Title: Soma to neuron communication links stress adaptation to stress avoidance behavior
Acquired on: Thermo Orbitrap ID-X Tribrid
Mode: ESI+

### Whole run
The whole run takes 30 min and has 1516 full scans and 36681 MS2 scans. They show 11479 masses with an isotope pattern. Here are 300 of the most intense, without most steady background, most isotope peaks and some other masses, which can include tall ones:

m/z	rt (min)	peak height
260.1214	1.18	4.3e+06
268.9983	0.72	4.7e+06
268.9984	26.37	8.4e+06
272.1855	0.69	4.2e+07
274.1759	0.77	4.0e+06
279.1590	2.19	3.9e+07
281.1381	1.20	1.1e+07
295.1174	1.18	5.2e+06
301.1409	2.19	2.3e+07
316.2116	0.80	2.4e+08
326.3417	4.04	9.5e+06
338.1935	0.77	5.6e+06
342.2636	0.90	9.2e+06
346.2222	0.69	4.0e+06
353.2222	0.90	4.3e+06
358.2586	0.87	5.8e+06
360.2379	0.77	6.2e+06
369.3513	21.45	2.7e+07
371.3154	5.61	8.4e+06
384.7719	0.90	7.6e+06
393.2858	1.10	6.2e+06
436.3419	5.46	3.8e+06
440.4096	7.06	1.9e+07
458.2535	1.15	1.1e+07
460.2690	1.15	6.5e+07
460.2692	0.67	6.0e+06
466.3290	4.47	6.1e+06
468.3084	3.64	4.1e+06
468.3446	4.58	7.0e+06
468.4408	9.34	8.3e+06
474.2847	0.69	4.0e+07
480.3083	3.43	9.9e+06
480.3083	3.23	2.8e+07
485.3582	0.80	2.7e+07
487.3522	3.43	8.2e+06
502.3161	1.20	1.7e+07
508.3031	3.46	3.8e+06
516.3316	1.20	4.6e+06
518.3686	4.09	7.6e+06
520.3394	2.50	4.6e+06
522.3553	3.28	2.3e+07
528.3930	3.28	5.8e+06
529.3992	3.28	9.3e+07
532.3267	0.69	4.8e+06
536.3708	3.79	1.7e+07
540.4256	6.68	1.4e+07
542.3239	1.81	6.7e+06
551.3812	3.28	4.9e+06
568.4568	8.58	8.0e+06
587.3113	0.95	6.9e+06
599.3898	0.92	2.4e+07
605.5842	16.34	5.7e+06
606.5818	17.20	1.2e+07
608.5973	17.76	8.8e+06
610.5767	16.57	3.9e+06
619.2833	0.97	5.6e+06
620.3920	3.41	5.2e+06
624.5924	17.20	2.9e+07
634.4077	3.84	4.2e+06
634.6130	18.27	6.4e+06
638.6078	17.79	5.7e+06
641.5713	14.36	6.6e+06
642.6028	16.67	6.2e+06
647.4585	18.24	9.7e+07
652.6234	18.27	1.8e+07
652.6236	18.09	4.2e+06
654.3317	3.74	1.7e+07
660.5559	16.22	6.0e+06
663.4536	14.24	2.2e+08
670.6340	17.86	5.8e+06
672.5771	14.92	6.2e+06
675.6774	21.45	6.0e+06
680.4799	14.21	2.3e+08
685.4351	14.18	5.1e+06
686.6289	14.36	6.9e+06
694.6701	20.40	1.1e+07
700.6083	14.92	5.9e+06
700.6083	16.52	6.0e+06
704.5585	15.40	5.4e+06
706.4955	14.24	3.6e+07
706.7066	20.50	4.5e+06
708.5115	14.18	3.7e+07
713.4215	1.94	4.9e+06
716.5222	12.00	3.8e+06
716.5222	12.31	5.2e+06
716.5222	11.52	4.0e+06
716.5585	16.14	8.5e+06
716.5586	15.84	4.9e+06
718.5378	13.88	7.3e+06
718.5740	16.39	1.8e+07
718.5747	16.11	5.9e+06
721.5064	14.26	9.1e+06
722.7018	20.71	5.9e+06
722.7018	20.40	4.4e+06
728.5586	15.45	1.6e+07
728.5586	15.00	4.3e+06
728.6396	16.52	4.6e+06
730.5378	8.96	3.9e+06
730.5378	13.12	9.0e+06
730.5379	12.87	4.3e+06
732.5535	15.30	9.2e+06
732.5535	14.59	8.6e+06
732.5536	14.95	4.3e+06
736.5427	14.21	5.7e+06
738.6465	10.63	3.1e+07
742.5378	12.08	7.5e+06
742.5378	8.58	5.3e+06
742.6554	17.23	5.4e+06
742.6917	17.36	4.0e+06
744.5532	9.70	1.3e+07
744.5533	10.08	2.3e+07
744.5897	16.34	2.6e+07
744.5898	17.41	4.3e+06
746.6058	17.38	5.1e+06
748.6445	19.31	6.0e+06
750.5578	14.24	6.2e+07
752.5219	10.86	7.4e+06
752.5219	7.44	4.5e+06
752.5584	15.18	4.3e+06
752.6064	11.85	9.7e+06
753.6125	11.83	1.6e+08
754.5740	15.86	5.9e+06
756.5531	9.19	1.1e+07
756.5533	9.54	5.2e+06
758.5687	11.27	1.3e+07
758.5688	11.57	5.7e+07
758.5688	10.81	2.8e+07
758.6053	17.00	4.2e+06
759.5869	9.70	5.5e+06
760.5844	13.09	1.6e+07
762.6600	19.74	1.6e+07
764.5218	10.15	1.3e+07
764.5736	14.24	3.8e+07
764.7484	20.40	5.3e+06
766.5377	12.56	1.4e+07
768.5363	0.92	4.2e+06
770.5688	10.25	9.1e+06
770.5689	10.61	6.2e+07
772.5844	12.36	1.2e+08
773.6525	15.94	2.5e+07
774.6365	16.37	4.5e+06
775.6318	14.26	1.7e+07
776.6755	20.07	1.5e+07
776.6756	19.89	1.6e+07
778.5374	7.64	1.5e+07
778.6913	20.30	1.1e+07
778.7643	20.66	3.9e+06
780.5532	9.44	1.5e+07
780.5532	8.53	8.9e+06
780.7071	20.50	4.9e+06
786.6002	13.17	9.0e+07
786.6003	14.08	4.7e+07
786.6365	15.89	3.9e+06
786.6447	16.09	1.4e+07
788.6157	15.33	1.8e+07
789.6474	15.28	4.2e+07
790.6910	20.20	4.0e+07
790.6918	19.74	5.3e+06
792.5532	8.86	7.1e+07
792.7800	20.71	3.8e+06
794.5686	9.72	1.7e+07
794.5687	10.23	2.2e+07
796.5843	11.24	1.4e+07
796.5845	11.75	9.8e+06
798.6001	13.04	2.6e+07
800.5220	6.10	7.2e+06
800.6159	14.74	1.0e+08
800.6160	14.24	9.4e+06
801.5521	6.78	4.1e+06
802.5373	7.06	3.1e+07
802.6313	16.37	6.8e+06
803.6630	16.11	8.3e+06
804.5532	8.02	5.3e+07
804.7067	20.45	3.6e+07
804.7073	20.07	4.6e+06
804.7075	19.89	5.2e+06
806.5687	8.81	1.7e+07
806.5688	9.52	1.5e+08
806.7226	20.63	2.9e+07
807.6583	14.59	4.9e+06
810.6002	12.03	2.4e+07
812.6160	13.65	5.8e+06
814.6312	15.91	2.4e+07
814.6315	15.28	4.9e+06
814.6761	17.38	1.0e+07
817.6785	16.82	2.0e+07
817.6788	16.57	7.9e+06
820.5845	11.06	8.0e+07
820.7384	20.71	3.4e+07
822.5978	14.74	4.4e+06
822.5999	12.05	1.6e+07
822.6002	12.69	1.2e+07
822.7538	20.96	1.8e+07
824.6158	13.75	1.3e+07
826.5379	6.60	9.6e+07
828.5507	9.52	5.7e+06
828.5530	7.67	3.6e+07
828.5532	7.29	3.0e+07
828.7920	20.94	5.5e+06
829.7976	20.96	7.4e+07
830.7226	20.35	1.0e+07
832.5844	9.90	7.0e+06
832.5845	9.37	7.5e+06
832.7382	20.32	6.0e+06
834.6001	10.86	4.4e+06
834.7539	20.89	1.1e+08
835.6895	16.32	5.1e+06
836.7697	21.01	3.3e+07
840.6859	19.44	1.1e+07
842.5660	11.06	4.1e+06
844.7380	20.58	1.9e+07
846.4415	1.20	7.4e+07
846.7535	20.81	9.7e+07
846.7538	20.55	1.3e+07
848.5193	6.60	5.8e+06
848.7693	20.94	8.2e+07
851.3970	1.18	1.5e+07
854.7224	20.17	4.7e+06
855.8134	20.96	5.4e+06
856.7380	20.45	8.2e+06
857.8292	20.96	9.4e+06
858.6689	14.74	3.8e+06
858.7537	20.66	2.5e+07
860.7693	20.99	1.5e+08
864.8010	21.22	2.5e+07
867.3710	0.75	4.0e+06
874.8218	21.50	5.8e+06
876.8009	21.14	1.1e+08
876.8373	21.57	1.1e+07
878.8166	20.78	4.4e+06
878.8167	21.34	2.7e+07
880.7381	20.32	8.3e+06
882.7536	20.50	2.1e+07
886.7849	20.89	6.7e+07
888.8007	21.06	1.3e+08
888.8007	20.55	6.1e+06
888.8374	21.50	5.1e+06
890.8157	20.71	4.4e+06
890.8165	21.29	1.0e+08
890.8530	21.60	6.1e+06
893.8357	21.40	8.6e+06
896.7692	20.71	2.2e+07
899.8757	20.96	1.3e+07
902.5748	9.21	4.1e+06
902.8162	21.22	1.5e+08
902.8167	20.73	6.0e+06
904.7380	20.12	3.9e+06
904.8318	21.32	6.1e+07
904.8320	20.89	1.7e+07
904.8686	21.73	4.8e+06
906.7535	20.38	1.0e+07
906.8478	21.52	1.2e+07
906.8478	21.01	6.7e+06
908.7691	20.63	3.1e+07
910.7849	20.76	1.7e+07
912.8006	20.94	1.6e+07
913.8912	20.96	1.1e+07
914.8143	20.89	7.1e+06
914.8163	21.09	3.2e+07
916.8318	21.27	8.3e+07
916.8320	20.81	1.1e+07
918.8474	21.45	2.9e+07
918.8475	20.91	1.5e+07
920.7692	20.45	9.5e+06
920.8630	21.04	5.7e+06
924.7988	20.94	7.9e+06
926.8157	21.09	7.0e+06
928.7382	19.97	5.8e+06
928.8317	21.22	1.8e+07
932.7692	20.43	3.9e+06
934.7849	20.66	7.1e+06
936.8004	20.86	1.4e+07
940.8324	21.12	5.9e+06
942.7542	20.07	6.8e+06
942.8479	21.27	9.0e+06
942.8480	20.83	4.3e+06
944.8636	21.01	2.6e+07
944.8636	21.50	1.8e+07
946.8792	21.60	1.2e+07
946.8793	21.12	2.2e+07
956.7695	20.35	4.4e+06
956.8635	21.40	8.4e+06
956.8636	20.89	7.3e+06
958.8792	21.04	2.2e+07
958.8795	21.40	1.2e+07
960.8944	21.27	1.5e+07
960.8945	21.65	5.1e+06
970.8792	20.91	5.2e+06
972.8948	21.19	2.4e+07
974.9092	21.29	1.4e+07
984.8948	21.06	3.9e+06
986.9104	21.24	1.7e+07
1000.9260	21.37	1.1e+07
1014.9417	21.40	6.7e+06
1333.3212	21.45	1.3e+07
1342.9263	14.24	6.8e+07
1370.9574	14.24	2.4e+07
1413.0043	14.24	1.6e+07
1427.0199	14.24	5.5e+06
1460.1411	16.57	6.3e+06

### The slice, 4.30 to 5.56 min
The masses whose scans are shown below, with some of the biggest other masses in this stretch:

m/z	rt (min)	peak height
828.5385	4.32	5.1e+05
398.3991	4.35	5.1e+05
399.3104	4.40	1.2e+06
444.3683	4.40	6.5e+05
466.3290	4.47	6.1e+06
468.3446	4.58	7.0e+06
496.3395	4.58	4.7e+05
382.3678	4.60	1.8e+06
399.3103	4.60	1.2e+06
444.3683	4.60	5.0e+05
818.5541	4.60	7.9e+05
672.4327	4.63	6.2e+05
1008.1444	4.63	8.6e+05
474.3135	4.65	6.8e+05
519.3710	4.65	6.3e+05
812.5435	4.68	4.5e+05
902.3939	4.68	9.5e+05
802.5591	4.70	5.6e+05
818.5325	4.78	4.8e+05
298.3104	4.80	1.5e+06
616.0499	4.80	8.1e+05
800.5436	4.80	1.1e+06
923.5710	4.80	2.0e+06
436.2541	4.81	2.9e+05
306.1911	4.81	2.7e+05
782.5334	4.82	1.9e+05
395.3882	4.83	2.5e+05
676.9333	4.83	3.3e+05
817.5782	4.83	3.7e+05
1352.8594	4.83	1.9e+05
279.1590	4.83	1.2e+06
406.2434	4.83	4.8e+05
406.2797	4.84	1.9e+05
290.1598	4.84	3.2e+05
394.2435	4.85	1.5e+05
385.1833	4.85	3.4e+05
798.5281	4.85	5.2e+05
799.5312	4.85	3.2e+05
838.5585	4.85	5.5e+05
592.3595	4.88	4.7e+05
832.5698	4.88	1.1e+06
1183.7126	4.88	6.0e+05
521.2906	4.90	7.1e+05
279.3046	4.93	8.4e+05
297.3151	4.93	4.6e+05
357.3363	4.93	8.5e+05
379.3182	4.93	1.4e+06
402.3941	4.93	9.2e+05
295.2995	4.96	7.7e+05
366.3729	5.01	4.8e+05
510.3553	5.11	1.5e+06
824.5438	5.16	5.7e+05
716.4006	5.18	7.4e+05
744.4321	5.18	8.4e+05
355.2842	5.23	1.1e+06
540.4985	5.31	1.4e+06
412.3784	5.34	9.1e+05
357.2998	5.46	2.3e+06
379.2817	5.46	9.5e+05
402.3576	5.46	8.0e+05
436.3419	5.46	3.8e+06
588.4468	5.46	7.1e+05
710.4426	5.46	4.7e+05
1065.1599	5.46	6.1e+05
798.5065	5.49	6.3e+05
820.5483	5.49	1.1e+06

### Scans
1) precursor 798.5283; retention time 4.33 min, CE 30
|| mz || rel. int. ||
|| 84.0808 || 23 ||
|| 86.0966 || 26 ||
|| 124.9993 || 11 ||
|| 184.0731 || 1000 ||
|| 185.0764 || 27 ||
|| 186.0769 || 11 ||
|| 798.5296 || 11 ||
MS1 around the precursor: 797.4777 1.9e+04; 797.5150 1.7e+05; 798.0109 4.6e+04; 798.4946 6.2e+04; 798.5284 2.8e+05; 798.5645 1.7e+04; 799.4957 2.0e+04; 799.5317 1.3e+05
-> Likely formula C43H76NO10P ([M+H]+, ion C43H77NO10P+). Likely class: Glycerophospholipids.
Ranked candidates for C43H76NO10P [M+H]+: 0.15 CCCCCCCCCCCCCCC(=O)OCC(COP(=O)([O-])OCC[N+](C)(C)C)OC(=O)CCCC=CCC1C=CC(=O)C1C=CC(O)CCCCC; 0.07 CCCCCCCCCCCCCCC(=O)OC(COC(=O)CCCC=CCC1C=CC(=O)C1C=CC(O)CCCCC)COP(=O)([O-])OCC[N+](C)(C)C; 0.78 not listed
Peak formulas, by exact mass: m/z 184.0731 C5H15NO4P+; m/z 798.5296 C43H77NO10P+ (precursor)

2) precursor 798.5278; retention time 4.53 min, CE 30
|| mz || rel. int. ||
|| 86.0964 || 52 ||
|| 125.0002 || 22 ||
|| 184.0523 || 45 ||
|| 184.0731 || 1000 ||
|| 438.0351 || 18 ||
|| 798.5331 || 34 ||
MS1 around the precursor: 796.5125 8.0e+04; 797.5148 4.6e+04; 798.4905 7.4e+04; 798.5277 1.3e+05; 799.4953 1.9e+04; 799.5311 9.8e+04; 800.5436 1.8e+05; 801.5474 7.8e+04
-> Likely formula C43H76NO10P ([M+H]+, ion C43H77NO10P+). Likely class: Glycerophospholipids.
Ranked candidates for C43H76NO10P [M+H]+: 0.15 CCCCCCCCCCCCCCC(=O)OCC(COP(=O)([O-])OCC[N+](C)(C)C)OC(=O)CCCC=CCC1C=CC(=O)C1C=CC(O)CCCCC; 0.07 CCCCCCCCCCCCCCC(=O)OC(COC(=O)CCCC=CCC1C=CC(=O)C1C=CC(O)CCCCC)COP(=O)([O-])OCC[N+](C)(C)C; 0.78 not listed
Peak formulas, by exact mass: m/z 86.0964 C5H12N+; m/z 184.0731 C5H15NO4P+; m/z 798.5331 C43H77NO10P+ (precursor)

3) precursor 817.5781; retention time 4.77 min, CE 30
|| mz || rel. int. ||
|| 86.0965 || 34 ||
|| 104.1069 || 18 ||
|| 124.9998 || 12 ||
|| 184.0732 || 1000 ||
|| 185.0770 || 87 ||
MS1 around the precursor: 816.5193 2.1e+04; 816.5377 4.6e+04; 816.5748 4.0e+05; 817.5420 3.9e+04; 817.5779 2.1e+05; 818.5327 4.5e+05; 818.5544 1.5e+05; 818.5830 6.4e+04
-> Tentatively the lipid PC 36:3;O2 (C44H82NO10P, [M+H]+). What was isolated is the M+1 isotope of that ion.

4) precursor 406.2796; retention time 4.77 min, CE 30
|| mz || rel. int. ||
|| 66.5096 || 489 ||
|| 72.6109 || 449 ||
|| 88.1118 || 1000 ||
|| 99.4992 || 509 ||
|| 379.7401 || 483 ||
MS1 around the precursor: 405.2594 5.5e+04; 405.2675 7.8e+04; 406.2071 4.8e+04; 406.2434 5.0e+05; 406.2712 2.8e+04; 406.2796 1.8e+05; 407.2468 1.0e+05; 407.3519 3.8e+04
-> Best ion formula, uncertain: C20H40NO7+. A better scan would help confirm this. Much of the strong signal is not assigned to this ion. The spectrum may be mixed.

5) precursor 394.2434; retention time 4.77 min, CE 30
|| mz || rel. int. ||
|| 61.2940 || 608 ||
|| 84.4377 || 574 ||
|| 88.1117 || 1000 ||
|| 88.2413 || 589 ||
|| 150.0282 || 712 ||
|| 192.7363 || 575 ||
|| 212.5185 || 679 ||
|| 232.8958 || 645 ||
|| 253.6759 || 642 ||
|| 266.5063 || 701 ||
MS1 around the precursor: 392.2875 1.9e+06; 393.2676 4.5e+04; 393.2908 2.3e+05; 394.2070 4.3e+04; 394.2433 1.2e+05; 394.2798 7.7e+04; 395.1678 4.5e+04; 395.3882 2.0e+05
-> Best ion formula, uncertain: C18H36NO8+. This ion alone may not settle the call. Much of the strong signal is not assigned to this ion. The spectrum may be mixed.

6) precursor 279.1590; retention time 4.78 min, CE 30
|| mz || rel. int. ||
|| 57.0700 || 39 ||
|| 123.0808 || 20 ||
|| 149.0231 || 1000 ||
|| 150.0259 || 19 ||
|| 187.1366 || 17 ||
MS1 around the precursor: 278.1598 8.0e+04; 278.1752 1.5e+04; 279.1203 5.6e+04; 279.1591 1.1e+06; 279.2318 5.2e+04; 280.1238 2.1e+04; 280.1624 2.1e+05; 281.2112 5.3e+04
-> Likely formula C16H22O4 ([M+H]+, ion C16H23O4+). Likely class: Benzene and substituted derivatives.
Ranked candidates for C16H22O4 [M+H]+: 0.32 Dibutyl phthalate, CCCCOC(=O)c1ccccc1C(=O)OCCCC; 0.05 Diisobutyl phthalate, CC(C)COC(=O)c1ccccc1C(=O)OCC(C)C; 0.03 Octyl hydrogen phthalate, CCCCCCCCOC(=O)c1ccccc1C(=O)O; 0.60 not listed
Peak formulas, by exact mass: m/z 149.0231 C8H5O3+ (C8H18O lost)

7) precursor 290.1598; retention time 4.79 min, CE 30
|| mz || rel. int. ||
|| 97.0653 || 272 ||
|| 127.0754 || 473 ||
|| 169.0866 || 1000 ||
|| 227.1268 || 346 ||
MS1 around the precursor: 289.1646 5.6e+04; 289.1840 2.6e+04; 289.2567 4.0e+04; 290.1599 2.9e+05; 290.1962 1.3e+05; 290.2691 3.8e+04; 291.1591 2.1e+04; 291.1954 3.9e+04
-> Likely formula C13H20O6 ([M+NH4]+, ion C13H24NO6+). A better scan would help confirm this.
Peak formulas, by exact mass: m/z 97.0653 C6H9O+ (C7H15NO5 lost); m/z 127.0754 C7H11O2+ (C6H13NO4 lost); m/z 169.0866 C9H13O3+ (C4H11NO3 lost); m/z 227.1268 C12H19O4+ (CH5NO2 lost)

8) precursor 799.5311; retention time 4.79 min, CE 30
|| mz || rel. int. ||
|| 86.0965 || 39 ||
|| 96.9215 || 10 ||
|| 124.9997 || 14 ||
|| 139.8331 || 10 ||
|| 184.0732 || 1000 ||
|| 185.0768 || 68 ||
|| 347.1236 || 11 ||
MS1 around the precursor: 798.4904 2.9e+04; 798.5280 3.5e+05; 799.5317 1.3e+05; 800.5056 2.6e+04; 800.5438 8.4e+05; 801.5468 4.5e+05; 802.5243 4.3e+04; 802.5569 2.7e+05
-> Best ion formula, uncertain: C43H77NO10P+. Likely class: Glycerophospholipids. What was isolated is the M+1 isotope of that ion.

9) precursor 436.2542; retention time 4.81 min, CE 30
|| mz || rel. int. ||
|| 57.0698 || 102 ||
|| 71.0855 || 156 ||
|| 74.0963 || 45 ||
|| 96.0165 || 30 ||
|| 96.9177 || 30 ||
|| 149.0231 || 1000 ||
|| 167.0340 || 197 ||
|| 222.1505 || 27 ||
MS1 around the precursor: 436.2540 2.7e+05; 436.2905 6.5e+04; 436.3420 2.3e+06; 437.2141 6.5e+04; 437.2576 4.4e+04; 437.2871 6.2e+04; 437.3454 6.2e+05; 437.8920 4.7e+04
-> Small ions: 71.0855 C5H11+, 57.0698 C4H9+. No confident formula. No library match. The spectrum may be mixed.

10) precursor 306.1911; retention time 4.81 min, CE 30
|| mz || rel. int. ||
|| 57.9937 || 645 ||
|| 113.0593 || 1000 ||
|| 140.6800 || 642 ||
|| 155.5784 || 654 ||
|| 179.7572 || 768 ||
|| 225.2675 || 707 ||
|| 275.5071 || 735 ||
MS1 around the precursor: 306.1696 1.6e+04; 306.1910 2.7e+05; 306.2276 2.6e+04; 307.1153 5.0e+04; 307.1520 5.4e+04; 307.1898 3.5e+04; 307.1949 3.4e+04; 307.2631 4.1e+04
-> Best ion formula, uncertain: C14H28NO6+. A better scan would help confirm this. Much of the strong signal is not assigned to this ion.

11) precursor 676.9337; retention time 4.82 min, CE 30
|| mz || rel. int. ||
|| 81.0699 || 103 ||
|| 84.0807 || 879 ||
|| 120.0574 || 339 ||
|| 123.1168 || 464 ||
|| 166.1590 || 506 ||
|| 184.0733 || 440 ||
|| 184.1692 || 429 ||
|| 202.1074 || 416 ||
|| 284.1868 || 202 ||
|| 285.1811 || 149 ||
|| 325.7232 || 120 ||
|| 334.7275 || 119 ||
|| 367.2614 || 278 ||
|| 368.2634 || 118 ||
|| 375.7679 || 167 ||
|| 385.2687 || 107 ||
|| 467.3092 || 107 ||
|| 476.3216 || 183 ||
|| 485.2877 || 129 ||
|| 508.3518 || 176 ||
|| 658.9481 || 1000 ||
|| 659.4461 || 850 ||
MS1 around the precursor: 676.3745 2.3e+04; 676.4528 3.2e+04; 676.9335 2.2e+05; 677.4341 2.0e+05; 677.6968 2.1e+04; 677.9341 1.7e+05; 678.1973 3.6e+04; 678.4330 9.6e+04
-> Small ions: 166.1590 C11H20N+, 123.1168 C9H15+, 84.0807 C5H10N+, 81.0699 C6H9+. Possible markers: 84.0807 (lysine or pipecolate immonium). No confident formula. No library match. The spectrum may be mixed.

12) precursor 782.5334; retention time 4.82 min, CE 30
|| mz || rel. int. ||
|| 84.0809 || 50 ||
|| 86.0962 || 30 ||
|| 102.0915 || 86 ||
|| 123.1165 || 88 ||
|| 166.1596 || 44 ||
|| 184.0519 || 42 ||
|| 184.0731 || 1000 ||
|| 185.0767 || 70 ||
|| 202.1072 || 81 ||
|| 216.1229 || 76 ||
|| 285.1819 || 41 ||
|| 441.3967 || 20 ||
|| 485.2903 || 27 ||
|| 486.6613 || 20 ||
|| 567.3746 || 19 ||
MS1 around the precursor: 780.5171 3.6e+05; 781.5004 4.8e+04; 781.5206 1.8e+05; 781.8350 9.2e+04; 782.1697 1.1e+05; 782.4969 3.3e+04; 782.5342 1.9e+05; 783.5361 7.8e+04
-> Best ion formula, uncertain: C43H77NO9P+. The spectrum may be mixed.
Peak formulas, by exact mass: m/z 84.0809 C5H10N+; m/z 102.0915 C5H12NO+; m/z 123.1165 C9H15+; m/z 166.1596 C11H20N+; m/z 184.0731 C5H15NO4P+; m/z 202.1072 C9H16NO4+; m/z 216.1229 C10H18NO4+; m/z 285.1819 C12H30O5P+

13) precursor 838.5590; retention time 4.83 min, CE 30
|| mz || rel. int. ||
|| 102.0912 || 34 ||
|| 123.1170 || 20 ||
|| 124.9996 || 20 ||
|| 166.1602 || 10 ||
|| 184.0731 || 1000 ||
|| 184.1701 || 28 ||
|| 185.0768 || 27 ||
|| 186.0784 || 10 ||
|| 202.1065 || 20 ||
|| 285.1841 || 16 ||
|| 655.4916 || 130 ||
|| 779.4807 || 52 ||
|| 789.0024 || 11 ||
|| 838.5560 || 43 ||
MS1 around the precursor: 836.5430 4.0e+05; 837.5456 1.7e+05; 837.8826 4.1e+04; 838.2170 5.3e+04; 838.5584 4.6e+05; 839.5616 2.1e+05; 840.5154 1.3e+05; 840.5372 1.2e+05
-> Tentatively CCCCCCCCC=CCC=CC=CC(O)CCCC(=O)OCC(COP(=O)([O-])OCC[N+](C)(C)C)OC(=O)CCCCCCCCc1oc(CCC)c(C)c1C or a related isomer (C46H80NO10P, [M+H]+). Likely class: Glycerophospholipids.
Peak formulas, by exact mass: m/z 184.0731 C5H15NO4P+; m/z 838.5560 C46H81NO10P+ (precursor)

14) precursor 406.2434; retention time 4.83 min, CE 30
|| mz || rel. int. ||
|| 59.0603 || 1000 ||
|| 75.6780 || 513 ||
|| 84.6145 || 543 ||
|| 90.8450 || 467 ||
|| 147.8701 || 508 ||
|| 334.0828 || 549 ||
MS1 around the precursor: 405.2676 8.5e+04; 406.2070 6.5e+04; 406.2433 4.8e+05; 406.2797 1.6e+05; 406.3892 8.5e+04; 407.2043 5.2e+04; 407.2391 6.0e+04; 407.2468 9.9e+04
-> Best ion formula, uncertain: C19H36NO8+. A better scan would help confirm this. Much of the strong signal is not assigned to this ion.

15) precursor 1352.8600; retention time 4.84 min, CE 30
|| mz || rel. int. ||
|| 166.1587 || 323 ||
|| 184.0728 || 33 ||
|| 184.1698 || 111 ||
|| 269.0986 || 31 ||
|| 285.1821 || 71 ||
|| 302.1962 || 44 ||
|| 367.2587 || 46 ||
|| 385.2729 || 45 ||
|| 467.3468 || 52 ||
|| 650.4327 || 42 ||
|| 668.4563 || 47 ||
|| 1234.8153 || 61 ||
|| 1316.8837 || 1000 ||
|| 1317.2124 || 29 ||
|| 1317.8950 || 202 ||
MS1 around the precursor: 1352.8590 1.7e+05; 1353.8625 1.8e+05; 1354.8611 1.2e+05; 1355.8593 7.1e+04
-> Mass differences fit HCl to 1316.8837. Small ions: 166.1587 C11H20N+. No confident formula. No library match.

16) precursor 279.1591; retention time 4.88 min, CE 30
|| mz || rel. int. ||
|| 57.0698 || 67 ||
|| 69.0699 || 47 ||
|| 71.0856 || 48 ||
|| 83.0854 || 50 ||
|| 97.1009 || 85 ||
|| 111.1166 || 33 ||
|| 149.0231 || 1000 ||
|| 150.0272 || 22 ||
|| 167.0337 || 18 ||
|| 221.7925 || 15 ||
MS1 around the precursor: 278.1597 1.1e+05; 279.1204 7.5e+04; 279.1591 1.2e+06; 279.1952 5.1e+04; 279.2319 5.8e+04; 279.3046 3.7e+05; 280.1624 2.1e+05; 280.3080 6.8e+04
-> Likely formula C16H22O4 ([M+H]+, ion C16H23O4+). Likely class: Benzene and substituted derivatives.
Peak formulas, by exact mass: m/z 57.0698 C4H9+; m/z 69.0699 C5H9+; m/z 71.0856 C5H11+; m/z 83.0854 C6H11+ (C10H12O4 lost); m/z 97.1009 C7H13+ (C9H10O4 lost); m/z 149.0231 C8H5O3+ (C8H18O lost)

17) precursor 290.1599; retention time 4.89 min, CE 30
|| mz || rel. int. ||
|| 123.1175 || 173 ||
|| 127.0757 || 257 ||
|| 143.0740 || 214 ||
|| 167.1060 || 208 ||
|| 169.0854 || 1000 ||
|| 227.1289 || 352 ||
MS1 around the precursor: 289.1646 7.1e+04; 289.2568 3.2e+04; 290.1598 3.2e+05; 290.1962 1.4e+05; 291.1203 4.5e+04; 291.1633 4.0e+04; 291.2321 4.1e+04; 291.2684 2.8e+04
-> Likely formula C13H20O6 ([M+NH4]+, ion C13H24NO6+).
Peak formulas, by exact mass: m/z 123.1175 C9H15+ (C4H9NO6 lost); m/z 127.0757 C7H11O2+ (C6H13NO4 lost); m/z 167.1060 C10H15O2+ (C3H9NO4 lost); m/z 169.0854 C9H13O3+ (C4H11NO3 lost)

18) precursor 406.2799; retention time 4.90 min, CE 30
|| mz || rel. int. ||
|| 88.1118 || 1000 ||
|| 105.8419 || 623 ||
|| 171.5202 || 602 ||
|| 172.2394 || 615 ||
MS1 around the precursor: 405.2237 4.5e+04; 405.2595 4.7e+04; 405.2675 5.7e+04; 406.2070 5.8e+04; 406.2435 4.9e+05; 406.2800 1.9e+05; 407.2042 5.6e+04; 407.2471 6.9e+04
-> Best ion formula, uncertain: C20H40NO7+. A better scan would help confirm this. Much of the strong signal is not assigned to this ion. The spectrum may be mixed.

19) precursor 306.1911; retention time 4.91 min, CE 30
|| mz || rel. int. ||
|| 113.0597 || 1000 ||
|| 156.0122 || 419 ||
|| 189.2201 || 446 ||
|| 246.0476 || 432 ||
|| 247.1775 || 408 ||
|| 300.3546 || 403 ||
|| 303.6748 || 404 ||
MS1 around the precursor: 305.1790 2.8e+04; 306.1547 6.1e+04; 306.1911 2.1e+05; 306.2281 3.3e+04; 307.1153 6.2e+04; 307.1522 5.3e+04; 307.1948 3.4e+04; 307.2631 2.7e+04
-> Best ion formula, uncertain: C14H28NO6+. A better scan would help confirm this. Much of the strong signal is not assigned to this ion.

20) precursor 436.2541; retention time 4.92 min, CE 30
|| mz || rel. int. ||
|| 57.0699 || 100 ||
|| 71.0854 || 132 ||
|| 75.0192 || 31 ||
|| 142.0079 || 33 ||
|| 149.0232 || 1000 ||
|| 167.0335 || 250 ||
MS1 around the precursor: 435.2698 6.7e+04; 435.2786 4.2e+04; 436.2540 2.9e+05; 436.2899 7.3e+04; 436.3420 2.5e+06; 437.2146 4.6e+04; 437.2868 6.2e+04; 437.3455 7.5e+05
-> Small ions: 71.0854 C5H11+, 57.0699 C4H9+. No confident formula. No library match. The spectrum may be mixed.

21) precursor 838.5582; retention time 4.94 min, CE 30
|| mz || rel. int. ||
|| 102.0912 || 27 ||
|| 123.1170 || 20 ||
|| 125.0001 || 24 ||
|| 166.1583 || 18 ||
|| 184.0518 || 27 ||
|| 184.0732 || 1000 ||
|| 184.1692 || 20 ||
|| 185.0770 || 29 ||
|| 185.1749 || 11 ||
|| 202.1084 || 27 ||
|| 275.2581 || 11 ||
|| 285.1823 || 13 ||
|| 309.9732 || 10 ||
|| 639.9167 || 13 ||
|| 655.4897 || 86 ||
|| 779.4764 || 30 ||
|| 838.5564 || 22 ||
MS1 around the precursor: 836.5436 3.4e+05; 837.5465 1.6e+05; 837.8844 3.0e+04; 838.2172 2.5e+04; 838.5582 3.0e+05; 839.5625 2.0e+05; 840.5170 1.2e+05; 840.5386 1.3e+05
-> Tentatively CCCCCCCCC=CCC=CC=CC(O)CCCC(=O)OCC(COP(=O)([O-])OCC[N+](C)(C)C)OC(=O)CCCCCCCCc1oc(CCC)c(C)c1C or a related isomer (C46H80NO10P, [M+H]+). Likely class: Glycerophospholipids.
Peak formulas, by exact mass: m/z 184.0732 C5H15NO4P+; m/z 655.4897 C34H72O9P+ (C12H9NO lost); m/z 838.5564 C46H81NO10P+ (precursor)

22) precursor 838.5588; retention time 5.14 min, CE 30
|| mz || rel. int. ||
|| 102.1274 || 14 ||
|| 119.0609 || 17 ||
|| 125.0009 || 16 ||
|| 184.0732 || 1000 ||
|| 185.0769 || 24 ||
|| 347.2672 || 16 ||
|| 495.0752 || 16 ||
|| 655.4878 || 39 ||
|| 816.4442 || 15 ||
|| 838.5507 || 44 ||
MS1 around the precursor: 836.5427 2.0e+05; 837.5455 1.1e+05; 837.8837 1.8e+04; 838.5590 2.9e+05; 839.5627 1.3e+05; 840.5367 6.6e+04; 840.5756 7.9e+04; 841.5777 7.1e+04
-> Composition C46H81NO10P+; not identified further. Likely class: Glycerophospholipids.
Peak formulas, by exact mass: m/z 184.0732 C5H15NO4P+; m/z 838.5507 C46H81NO10P+ (precursor)

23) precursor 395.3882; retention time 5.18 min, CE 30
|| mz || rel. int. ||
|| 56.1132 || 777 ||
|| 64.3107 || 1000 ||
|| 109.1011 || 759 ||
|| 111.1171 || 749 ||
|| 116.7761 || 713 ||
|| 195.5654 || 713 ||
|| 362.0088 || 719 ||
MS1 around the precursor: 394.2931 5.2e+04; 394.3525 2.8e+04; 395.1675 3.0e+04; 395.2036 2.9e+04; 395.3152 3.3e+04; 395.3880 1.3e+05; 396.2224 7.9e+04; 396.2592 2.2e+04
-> Best ion formula, uncertain: C26H51O2+. Much of the strong signal is not assigned to this ion. The spectrum may be mixed.

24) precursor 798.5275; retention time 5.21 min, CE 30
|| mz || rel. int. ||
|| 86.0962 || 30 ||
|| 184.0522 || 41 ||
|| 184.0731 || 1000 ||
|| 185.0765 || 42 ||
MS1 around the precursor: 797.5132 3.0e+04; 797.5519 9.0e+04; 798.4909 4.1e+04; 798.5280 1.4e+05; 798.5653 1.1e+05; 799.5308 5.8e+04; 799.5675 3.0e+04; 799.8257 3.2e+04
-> Composition C41H78NNaO10P+; not identified further. Likely class: Glycerophospholipids. This ion alone may not settle the call.

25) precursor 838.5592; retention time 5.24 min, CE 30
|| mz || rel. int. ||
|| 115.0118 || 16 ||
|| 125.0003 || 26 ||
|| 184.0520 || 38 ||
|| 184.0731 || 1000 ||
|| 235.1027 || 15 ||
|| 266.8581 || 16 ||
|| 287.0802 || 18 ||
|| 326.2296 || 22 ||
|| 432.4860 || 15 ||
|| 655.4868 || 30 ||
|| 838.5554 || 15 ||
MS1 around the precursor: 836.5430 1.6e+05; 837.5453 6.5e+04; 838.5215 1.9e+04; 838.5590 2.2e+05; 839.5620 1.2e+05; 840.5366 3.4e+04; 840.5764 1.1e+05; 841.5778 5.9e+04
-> Composition C46H81NO10P+; not identified further.
Peak formulas, by exact mass: m/z 184.0731 C5H15NO4P+; m/z 838.5554 C46H81NO10P+ (precursor)

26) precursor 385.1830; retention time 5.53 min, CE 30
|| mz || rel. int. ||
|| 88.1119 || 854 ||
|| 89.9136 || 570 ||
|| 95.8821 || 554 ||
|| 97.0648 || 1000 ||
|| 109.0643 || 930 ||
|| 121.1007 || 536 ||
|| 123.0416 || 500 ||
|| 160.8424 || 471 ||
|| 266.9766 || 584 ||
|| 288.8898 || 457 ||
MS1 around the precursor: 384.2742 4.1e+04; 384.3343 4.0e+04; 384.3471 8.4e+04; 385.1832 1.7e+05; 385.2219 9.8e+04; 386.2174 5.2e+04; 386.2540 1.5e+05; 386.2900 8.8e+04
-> Best ion formula, uncertain: C17H30NaO8+. This ion alone may not settle the call.

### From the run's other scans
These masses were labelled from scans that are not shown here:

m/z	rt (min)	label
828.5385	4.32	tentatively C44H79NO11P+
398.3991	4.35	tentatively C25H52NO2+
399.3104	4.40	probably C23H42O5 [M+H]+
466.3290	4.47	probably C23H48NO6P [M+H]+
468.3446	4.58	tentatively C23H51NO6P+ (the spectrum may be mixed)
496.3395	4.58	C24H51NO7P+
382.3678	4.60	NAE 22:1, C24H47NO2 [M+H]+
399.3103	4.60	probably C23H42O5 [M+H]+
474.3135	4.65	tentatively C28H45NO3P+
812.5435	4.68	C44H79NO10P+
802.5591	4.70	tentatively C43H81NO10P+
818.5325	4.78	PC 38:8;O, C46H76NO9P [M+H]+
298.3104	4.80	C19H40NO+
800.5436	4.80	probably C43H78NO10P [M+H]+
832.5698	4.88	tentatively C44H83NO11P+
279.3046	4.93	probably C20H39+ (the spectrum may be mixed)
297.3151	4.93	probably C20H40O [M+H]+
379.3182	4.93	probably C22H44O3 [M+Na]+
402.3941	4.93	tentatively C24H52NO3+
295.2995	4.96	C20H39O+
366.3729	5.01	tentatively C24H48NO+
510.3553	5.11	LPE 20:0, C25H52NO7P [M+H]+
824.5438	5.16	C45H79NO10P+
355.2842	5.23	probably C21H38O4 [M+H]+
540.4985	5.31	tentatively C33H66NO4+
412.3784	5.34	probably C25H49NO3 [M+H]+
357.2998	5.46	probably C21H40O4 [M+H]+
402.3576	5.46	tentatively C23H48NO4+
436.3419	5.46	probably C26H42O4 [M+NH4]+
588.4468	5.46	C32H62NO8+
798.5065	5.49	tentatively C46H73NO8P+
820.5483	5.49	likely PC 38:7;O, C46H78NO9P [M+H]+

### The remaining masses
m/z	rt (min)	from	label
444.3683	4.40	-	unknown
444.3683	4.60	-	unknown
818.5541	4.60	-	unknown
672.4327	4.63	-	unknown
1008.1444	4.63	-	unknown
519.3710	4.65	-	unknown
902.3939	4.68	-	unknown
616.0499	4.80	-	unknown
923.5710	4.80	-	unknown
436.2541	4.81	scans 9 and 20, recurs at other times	unknown (perhaps background, or a peak's tail)
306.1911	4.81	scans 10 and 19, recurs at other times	tentatively C14H28NO6+ (the spectrum may be mixed) (perhaps background, or a peak's tail)
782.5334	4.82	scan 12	tentatively C43H77NO9P+ (the spectrum may be mixed)
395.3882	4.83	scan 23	tentatively C26H51O2+ (the spectrum may be mixed)
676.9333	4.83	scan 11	unknown
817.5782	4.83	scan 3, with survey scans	probably an isotope peak of 816.5748
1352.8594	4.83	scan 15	unknown
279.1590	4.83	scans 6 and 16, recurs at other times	probably C16H22O4 [M+H]+ (perhaps background, or a peak's tail)
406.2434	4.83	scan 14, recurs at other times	tentatively C19H36NO8+ (the spectrum may be mixed) (perhaps background, or a peak's tail)
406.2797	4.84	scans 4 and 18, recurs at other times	tentatively C20H40NO7+ (the spectrum may be mixed) (perhaps background, or a peak's tail)
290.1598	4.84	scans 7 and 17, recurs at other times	probably C13H20O6 [M+NH4]+ (perhaps background, or a peak's tail)
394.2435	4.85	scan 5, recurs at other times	tentatively C18H36NO8+ (the spectrum may be mixed) (perhaps background, or a peak's tail)
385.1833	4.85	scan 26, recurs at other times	tentatively C17H30NaO8+ (perhaps background, or a peak's tail)
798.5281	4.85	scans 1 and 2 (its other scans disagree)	probably C43H76NO10P [M+H]+
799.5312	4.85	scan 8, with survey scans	probably an isotope peak of 798.5281
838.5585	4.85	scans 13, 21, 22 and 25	tentatively CCCCCCCCC=CCC=CC=CC(O)CCCC(=O)OCC(COP(=O)([O-])OCC[N+](C)(C)C)OC(=O)CCCCCCCCc1oc(CCC)c(C)c1C or an isomer, C46H80NO10P [M+H]+
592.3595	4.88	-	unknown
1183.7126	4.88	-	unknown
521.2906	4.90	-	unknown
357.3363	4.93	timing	probably [M+H]+ of the molecule that gives 379.3182 (C22H44O3)
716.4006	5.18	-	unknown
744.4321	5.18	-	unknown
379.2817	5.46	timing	probably [M+Na]+ of the molecule that gives 357.2998 (C21H40O4)
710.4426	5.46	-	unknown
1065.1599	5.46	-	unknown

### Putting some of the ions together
- At 4.93 min, 2 masses probably come from one molecule, C22H44O3: 379.3182 [M+Na]+ and 357.3363 [M+H]+.
- At 5.46 min, 2 masses probably come from one molecule, C21H40O4: 357.2998 [M+H]+ and 379.2817 [M+Na]+.